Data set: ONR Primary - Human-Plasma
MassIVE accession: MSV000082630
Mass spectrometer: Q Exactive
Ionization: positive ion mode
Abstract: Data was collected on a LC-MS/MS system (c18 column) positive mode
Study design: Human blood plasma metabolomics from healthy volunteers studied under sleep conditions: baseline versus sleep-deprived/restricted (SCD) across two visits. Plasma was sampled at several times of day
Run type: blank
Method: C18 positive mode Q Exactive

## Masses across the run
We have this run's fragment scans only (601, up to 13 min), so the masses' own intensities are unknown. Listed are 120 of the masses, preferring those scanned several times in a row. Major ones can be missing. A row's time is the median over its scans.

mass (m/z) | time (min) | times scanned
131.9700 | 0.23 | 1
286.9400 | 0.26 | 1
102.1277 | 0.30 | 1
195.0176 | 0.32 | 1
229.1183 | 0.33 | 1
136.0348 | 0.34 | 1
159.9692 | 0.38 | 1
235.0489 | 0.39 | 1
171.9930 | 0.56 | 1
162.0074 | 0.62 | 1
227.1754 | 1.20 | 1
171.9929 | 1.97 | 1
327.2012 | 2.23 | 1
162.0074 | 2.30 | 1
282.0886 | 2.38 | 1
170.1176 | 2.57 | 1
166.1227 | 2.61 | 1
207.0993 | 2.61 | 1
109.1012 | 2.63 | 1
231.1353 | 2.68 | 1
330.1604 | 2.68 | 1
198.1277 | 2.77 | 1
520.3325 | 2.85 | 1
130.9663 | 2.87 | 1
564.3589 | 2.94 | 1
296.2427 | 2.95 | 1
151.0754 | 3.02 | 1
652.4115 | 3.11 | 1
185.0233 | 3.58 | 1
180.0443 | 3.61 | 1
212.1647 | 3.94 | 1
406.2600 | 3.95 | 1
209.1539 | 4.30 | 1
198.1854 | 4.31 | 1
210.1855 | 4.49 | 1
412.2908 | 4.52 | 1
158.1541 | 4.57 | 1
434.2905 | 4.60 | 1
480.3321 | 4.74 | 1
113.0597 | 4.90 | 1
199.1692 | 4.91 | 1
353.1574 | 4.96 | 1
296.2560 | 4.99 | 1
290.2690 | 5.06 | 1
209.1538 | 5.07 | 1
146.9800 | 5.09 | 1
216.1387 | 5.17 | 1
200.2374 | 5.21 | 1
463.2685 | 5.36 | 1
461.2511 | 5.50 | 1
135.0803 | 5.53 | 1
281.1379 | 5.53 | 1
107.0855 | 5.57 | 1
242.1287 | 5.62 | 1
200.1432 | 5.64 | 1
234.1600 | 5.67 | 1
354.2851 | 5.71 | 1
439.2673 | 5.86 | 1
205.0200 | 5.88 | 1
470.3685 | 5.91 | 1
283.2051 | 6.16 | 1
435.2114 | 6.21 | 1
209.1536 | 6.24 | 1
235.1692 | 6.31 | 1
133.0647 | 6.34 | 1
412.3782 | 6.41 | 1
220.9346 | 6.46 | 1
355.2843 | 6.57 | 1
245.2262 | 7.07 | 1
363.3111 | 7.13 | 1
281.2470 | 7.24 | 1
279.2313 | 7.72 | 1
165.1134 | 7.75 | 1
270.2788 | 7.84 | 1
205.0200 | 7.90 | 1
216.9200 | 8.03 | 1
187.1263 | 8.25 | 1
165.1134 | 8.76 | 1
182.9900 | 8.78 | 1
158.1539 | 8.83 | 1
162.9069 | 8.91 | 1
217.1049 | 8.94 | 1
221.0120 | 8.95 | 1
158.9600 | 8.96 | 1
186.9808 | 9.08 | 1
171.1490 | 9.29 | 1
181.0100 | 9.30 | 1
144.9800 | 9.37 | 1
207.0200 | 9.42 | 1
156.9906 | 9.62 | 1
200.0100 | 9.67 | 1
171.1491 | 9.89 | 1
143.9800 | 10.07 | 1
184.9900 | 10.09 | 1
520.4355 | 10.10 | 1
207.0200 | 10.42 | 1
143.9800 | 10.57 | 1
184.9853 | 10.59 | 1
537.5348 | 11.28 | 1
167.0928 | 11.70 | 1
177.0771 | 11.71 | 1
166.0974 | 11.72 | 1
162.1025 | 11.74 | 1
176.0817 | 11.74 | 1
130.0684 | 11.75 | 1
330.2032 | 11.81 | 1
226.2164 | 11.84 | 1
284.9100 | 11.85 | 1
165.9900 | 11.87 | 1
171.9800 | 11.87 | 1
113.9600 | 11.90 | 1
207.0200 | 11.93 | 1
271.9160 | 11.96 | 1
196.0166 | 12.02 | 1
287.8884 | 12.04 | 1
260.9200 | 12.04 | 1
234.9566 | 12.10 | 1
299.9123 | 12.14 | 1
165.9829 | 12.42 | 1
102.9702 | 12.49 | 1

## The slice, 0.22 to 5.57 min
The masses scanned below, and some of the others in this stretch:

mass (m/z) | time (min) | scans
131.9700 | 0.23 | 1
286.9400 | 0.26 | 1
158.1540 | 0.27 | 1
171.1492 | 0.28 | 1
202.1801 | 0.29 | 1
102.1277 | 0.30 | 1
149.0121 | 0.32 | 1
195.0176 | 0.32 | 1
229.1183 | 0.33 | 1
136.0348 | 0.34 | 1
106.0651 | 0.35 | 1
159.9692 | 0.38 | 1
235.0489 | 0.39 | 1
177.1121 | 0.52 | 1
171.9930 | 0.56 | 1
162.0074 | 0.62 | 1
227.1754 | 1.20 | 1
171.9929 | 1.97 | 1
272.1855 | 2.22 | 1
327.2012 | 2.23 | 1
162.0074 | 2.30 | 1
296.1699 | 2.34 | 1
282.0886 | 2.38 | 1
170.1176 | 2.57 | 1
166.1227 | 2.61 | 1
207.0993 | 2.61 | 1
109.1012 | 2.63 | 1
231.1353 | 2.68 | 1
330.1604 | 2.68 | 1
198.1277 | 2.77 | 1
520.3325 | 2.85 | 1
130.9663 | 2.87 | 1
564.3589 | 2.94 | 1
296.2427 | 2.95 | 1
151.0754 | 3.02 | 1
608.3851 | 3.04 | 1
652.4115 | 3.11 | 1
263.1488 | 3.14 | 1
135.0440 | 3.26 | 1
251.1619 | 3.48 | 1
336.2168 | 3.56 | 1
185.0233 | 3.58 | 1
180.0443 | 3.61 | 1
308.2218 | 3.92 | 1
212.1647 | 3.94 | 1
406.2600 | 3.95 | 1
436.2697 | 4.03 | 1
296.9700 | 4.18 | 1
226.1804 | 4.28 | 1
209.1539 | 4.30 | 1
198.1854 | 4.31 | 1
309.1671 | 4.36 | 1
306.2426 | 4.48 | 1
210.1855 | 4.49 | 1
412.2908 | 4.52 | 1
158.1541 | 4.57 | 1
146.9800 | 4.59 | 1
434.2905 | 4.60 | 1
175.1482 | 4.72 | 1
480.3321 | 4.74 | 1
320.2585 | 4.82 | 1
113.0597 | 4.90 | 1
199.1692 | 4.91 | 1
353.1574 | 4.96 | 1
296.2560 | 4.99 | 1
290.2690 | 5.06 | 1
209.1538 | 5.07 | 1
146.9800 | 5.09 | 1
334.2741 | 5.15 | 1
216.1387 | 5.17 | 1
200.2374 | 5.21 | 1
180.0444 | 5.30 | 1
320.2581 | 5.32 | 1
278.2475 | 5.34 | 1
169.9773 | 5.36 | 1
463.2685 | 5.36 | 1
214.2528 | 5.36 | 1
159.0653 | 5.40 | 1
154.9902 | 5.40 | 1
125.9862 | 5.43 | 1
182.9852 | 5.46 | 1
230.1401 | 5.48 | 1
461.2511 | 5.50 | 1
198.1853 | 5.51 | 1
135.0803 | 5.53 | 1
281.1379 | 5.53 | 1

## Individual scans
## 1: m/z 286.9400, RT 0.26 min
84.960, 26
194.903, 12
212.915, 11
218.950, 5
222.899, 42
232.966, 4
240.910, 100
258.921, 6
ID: Likely inorganic or metal-containing ion. (p = 0.80)

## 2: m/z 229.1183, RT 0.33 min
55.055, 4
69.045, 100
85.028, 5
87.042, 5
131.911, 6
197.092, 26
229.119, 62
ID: Mass differences fit CH4O to 197.092. Fragment formulas: 197.092 C9H13N2O3+, 69.045 C3H5N2+. Tentative composition C10H17N2O4+. (p = 0.82)

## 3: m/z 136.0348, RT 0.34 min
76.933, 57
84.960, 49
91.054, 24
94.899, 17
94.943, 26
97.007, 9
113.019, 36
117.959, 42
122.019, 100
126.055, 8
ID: Small ions: 91.054 C7H7+. Possible markers: 91.054 (benzyl or tropylium).

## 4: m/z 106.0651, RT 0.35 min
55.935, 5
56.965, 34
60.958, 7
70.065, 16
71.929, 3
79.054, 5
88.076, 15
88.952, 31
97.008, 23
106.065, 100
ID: Mass differences fit HCN to 79.054. Tentative composition C7H8N+. A better scan would help confirm this.

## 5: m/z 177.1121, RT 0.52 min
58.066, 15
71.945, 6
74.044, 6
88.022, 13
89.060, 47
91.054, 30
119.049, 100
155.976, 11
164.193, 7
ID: Ion formula C8H17O4+; adduct and structure open. A better scan would help confirm this. Much of the strong signal is not assigned to this ion.

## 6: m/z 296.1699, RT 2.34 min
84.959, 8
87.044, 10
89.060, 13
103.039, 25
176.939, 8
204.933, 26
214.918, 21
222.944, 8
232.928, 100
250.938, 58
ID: Fragments: 103.039 C4H7O3+, 89.060 C4H9O2+, 87.044 C4H7O2+. Tentative composition C12H26NO7+. Much of the strong signal is not assigned to this ion.

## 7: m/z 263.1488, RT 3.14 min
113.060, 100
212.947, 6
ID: Tentative composition C12H23O6+. This ion alone may not settle the call. (p = 0.72)

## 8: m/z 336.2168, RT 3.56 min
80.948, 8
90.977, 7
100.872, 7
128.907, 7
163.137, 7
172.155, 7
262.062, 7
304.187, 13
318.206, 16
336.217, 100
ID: Mass differences fit H2O to 318.206. Tentative composition C19H30NO4+.

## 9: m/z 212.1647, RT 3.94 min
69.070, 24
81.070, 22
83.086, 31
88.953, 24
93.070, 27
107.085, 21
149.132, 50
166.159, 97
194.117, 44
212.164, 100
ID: Fragment formulas: 166.159 C11H20N+, 149.132 C11H17+. Ion formula C12H22NO2+; adduct and structure open. (p = 1.00)

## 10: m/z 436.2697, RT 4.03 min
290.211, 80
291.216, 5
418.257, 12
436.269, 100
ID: Assigned product ions: 418.257 C24H36NO5+, 290.211 C18H28NO2+. Likely formula C24H37NO6 ([M+H]+, ion C24H38NO6+). (p = 0.76)

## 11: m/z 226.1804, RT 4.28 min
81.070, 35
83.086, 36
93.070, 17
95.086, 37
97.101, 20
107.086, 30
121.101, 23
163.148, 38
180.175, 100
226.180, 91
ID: Peaks explained: 180.175 C12H22N+, 163.148 C12H19+, 95.086 C7H11+, 83.086 C6H11+. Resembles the [M+H-H2O]+ spectrum of FA 13:1;O2 (m/z 227.1642); the precursor differs by +HN -O. Ion formula C13H24NO2+. Probably O replaced by NH (such as acid to amide); the site is not known. Treat the relationship as a lead only.

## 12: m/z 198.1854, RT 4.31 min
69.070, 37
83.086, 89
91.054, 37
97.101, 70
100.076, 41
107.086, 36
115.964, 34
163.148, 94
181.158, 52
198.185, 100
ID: Peaks explained: 181.158 C12H21O+, 163.148 C12H19+, 100.076 C5H10NO+, 97.101 C7H13+, 83.086 C6H11+, 69.070 C5H9+. Ion formula C12H24NO+; adduct and structure open. (p = 1.00)

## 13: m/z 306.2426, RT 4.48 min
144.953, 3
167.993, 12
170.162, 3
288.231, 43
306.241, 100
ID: Ion formula C19H32NO2+; adduct and structure open. (p = 0.96)

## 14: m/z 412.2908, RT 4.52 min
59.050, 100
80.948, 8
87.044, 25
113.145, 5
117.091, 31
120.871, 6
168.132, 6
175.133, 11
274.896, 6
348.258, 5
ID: Fragment formulas: 117.091 C6H13O2+, 87.044 C4H7O2+, 59.050 C3H7O+. Tentative composition C19H42NO8+. (p = 0.66).
Ranked candidates for C19H38O8 [M+NH4]+: CC(COC(C)COC(C)COC(C)COC(C)COC(C)CO)OC=O (in silico) (10%); CC(O)COC(C)COC(C)COC(C)COC(C)COC(C)COC=O (in silico) (6%); none of these (84%)

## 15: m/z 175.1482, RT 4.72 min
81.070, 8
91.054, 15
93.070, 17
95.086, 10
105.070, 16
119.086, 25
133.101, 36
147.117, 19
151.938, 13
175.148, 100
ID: Ion formula C13H19+; adduct and structure open. (p = 1.00)

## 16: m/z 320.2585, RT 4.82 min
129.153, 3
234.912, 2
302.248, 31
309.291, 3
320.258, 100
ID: Ion formula C20H34NO2+; adduct and structure open. (p = 0.99).
Ranked candidates for C20H33NO2 [M+H]+: CC(O)C1CCC2C3CCC4NC(=O)CCC4(C)C3CCC12C (10%); none of these (90%)

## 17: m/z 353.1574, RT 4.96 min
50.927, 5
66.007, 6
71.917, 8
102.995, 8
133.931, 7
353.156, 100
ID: Tentative composition C16H26NaO7+. This ion alone may not settle the call.

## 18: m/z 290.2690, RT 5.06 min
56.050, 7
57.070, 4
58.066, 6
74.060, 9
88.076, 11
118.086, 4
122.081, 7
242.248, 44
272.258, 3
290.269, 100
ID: Likely formula C16H35NO3 ([M+H]+, ion C16H36NO3+). (p = 0.90).
Ranked candidates for C16H35NO3 [M+H]+: N,N-bis(2-hydroxyethyl)dodecan-1-amine oxide, CCCCCCCCCCCC[N+]([O-])(CCO)CCO (49%); none of these (51%)

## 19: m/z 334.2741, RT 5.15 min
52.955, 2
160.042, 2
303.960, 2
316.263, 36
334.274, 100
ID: Ion formula C21H36NO2+; adduct and structure open. (p = 0.99).
Ranked candidates for C21H35NO2 [M+H]+: Preubetain H, CC(O)CCCCCCCC1CC(O)C(Cc2ccccc2)N1C (8%); CC(O)C1CCC2C3CCC4N(C)C(=O)CCC4(C)C3CCC12C (4%); Preubetain I, CCC(O)CCCCCCC1CC(O)C(Cc2ccccc2)N1C (4%); none of these (84%)

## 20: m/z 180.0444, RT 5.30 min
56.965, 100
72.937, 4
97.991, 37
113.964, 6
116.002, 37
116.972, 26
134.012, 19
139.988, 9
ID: Probably not a sample metabolite as such: calcium adduct ion, CaC6H10N3O+. (p = 0.94)

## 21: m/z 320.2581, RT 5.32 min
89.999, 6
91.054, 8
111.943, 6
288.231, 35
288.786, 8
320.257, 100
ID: Assigned product ions: 288.231 C19H30NO+, 91.054 C7H7+. Ion formula C20H34NO2+; adduct and structure open. (p = 0.97).
Ranked candidates for C20H33NO2 [M+H]+: COC1CC2C3CCC4N(C)C(=O)CCC4(C)C3CCC2(C)C1 (26%); N-benzyl-12-methoxydodecanamide, COCCCCCCCCCCCC(=O)NCc1ccccc1 (8%); methyl 4-(dodecylamino)benzoate, CCCCCCCCCCCCNc1ccc(C(=O)OC)cc1 (6%); none of these (60%)

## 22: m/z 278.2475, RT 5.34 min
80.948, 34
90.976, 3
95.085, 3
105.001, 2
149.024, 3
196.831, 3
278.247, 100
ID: Tentative composition C18H32NO+. A better scan would help confirm this.

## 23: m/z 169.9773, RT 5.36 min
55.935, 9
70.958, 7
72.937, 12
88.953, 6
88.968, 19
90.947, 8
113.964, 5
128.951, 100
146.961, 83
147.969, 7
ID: Likely inorganic or metal-containing ion. (p = 0.80)

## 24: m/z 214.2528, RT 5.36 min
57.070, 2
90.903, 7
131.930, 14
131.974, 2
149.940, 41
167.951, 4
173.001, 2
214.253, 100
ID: Tentative composition C14H32N+.

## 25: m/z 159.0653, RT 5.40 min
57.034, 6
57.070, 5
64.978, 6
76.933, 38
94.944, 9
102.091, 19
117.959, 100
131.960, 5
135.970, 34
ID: Likely inorganic or metal-containing ion. (p = 0.80)

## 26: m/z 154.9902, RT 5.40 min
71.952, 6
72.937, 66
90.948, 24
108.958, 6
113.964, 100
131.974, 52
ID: Likely inorganic or metal-containing ion. (p = 0.80)

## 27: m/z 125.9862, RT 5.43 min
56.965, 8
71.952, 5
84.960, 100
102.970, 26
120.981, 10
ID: Probably not a sample metabolite as such: calcium adduct ion, CaC3H4NO2+. (p = 0.65)

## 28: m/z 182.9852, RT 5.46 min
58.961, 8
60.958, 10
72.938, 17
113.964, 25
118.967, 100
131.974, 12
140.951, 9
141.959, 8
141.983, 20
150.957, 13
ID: Likely inorganic or metal-containing ion. (p = 0.80)

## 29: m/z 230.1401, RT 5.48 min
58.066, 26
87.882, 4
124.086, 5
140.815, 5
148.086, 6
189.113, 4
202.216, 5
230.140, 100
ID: Fragments: 189.113 C10H13N4+, 148.086 C8H10N3+, 124.086 C6H10N3+, 58.066 C3H8N+. Tentative composition C12H16N5+. (p = 0.56).
Ranked candidates for C12H15N5 [M+H]+: Cc1cc(Nc2cc(C)nc(C)n2)nc(C)n1 (45%); none of these (55%)

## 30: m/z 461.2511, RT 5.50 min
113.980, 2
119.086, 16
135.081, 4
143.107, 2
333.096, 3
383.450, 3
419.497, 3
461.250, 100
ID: Fragments: 143.107 C8H15O2+, 135.081 C9H11O+, 119.086 C9H11+. Tentative composition C24H38NaO7+. (p = 0.72)

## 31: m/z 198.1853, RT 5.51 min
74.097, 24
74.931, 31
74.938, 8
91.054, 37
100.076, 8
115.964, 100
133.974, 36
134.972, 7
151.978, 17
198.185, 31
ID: Ion formula C12H24NO+; adduct and structure open. A better scan would help confirm this. Much of the strong signal is not assigned to this ion.

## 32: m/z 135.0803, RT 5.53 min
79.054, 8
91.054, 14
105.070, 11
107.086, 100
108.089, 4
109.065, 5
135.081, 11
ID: Fragments: 107.086 C8H11+, 105.070 C8H9+, 91.054 C7H7+. Ion formula C9H11O+; adduct and structure open. (p = 1.00)

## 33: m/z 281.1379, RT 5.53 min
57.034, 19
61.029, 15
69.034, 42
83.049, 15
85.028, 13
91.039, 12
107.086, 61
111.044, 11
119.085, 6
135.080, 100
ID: Fragment formulas: 135.080 C9H11O+, 107.086 C8H11+, 69.034 C4H5O+. Ion formula C15H21O5+; adduct and structure open. (p = 1.00).
Ranked candidates for C15H22O6 [M+H-H2O]+: Cc1ccc(C2OC(CO)C(O)C(C(O)CO)O2)cc1C (27%); Cc1ccc(C2OCC(O)C(C(O)C(O)CO)O2)cc1C (9%); Cc1ccc(C2OCC(O)C(C(O)C(O)CO)O2)c(C)c1 (7%); none of these (57%)

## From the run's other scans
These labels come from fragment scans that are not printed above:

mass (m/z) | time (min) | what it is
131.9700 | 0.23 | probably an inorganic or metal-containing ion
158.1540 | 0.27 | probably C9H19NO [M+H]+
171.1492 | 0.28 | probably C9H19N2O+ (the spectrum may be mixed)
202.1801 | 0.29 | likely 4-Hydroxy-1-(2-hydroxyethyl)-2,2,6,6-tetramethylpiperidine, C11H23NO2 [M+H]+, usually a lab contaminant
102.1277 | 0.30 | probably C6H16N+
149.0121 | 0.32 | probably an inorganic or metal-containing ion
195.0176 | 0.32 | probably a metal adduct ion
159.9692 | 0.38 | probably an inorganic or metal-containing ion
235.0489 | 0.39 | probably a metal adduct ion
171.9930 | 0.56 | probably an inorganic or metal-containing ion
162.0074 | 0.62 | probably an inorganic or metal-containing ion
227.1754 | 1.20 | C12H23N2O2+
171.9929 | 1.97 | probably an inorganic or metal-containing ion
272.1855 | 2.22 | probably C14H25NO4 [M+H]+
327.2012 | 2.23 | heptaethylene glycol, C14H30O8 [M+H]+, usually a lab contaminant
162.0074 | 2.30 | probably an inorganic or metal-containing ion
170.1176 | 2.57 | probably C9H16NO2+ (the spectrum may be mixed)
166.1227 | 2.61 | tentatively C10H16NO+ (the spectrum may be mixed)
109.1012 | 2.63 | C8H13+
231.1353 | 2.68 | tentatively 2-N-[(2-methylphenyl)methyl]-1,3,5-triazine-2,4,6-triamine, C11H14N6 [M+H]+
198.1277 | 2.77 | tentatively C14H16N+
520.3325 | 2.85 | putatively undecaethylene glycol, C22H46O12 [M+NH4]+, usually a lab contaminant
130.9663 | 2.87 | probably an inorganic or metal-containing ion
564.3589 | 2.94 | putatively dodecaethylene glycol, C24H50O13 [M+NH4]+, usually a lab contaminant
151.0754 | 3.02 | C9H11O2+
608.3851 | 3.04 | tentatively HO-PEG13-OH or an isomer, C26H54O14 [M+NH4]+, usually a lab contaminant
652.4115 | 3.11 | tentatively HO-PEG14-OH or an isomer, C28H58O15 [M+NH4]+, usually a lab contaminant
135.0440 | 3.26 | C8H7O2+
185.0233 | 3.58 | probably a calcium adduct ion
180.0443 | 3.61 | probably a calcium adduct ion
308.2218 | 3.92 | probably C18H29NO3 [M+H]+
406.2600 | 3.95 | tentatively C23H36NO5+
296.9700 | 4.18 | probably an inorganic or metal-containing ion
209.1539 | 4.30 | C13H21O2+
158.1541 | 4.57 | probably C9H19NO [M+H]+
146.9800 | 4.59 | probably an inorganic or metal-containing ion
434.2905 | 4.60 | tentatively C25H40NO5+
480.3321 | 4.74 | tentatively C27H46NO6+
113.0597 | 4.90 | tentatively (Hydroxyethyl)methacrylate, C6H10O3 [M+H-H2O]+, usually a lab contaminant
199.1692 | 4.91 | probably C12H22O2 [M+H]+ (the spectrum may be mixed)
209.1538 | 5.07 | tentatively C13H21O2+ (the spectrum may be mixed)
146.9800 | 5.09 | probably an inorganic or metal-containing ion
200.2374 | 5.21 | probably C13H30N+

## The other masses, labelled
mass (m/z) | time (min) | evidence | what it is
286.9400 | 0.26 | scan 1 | probably an inorganic or metal-containing ion
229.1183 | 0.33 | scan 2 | tentatively C10H17N2O4+
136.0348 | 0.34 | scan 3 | unassigned
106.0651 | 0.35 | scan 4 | tentatively C7H8N+
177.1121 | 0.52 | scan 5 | probably C8H17O4+ (the spectrum may be mixed)
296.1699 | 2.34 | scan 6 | tentatively C12H26NO7+ (the spectrum may be mixed)
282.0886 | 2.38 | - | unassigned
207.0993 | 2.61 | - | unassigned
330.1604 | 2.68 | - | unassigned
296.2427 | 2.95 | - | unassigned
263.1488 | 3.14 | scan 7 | tentatively C12H23O6+
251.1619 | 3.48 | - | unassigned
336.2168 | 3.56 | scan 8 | tentatively C19H30NO4+
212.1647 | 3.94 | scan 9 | C12H22NO2+
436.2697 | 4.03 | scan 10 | probably C24H37NO6 [M+H]+
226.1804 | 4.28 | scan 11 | C13H24NO2+
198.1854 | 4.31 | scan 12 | C12H24NO+
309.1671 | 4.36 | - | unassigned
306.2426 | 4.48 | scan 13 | C19H32NO2+
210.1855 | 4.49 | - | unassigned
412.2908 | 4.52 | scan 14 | tentatively C19H42NO8+
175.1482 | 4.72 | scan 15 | C13H19+
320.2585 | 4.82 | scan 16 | C20H34NO2+
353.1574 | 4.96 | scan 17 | tentatively C16H26NaO7+
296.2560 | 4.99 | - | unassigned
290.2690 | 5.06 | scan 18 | probably C16H35NO3 [M+H]+
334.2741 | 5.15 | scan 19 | C21H36NO2+
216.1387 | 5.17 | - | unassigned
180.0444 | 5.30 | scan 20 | probably a calcium adduct ion
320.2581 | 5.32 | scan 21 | C20H34NO2+
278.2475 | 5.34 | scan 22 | tentatively C18H32NO+
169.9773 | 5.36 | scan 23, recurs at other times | probably an inorganic or metal-containing ion (perhaps background, or a peak's tail)
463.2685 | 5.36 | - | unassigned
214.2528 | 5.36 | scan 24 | tentatively C14H32N+
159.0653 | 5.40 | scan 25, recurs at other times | probably an inorganic or metal-containing ion (perhaps background, or a peak's tail)
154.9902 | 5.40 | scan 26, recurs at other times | probably an inorganic or metal-containing ion (perhaps background, or a peak's tail)
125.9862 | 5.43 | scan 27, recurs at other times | probably a calcium adduct ion (perhaps background, or a peak's tail)
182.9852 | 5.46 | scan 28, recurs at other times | probably an inorganic or metal-containing ion (perhaps background, or a peak's tail)
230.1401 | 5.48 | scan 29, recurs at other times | tentatively C12H16N5+ (perhaps background, or a peak's tail)
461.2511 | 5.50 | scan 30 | tentatively C24H38NaO7+
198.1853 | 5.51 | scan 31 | probably C12H24NO+ (the spectrum may be mixed)
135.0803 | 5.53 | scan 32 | C9H11O+
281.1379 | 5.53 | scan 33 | C15H21O5+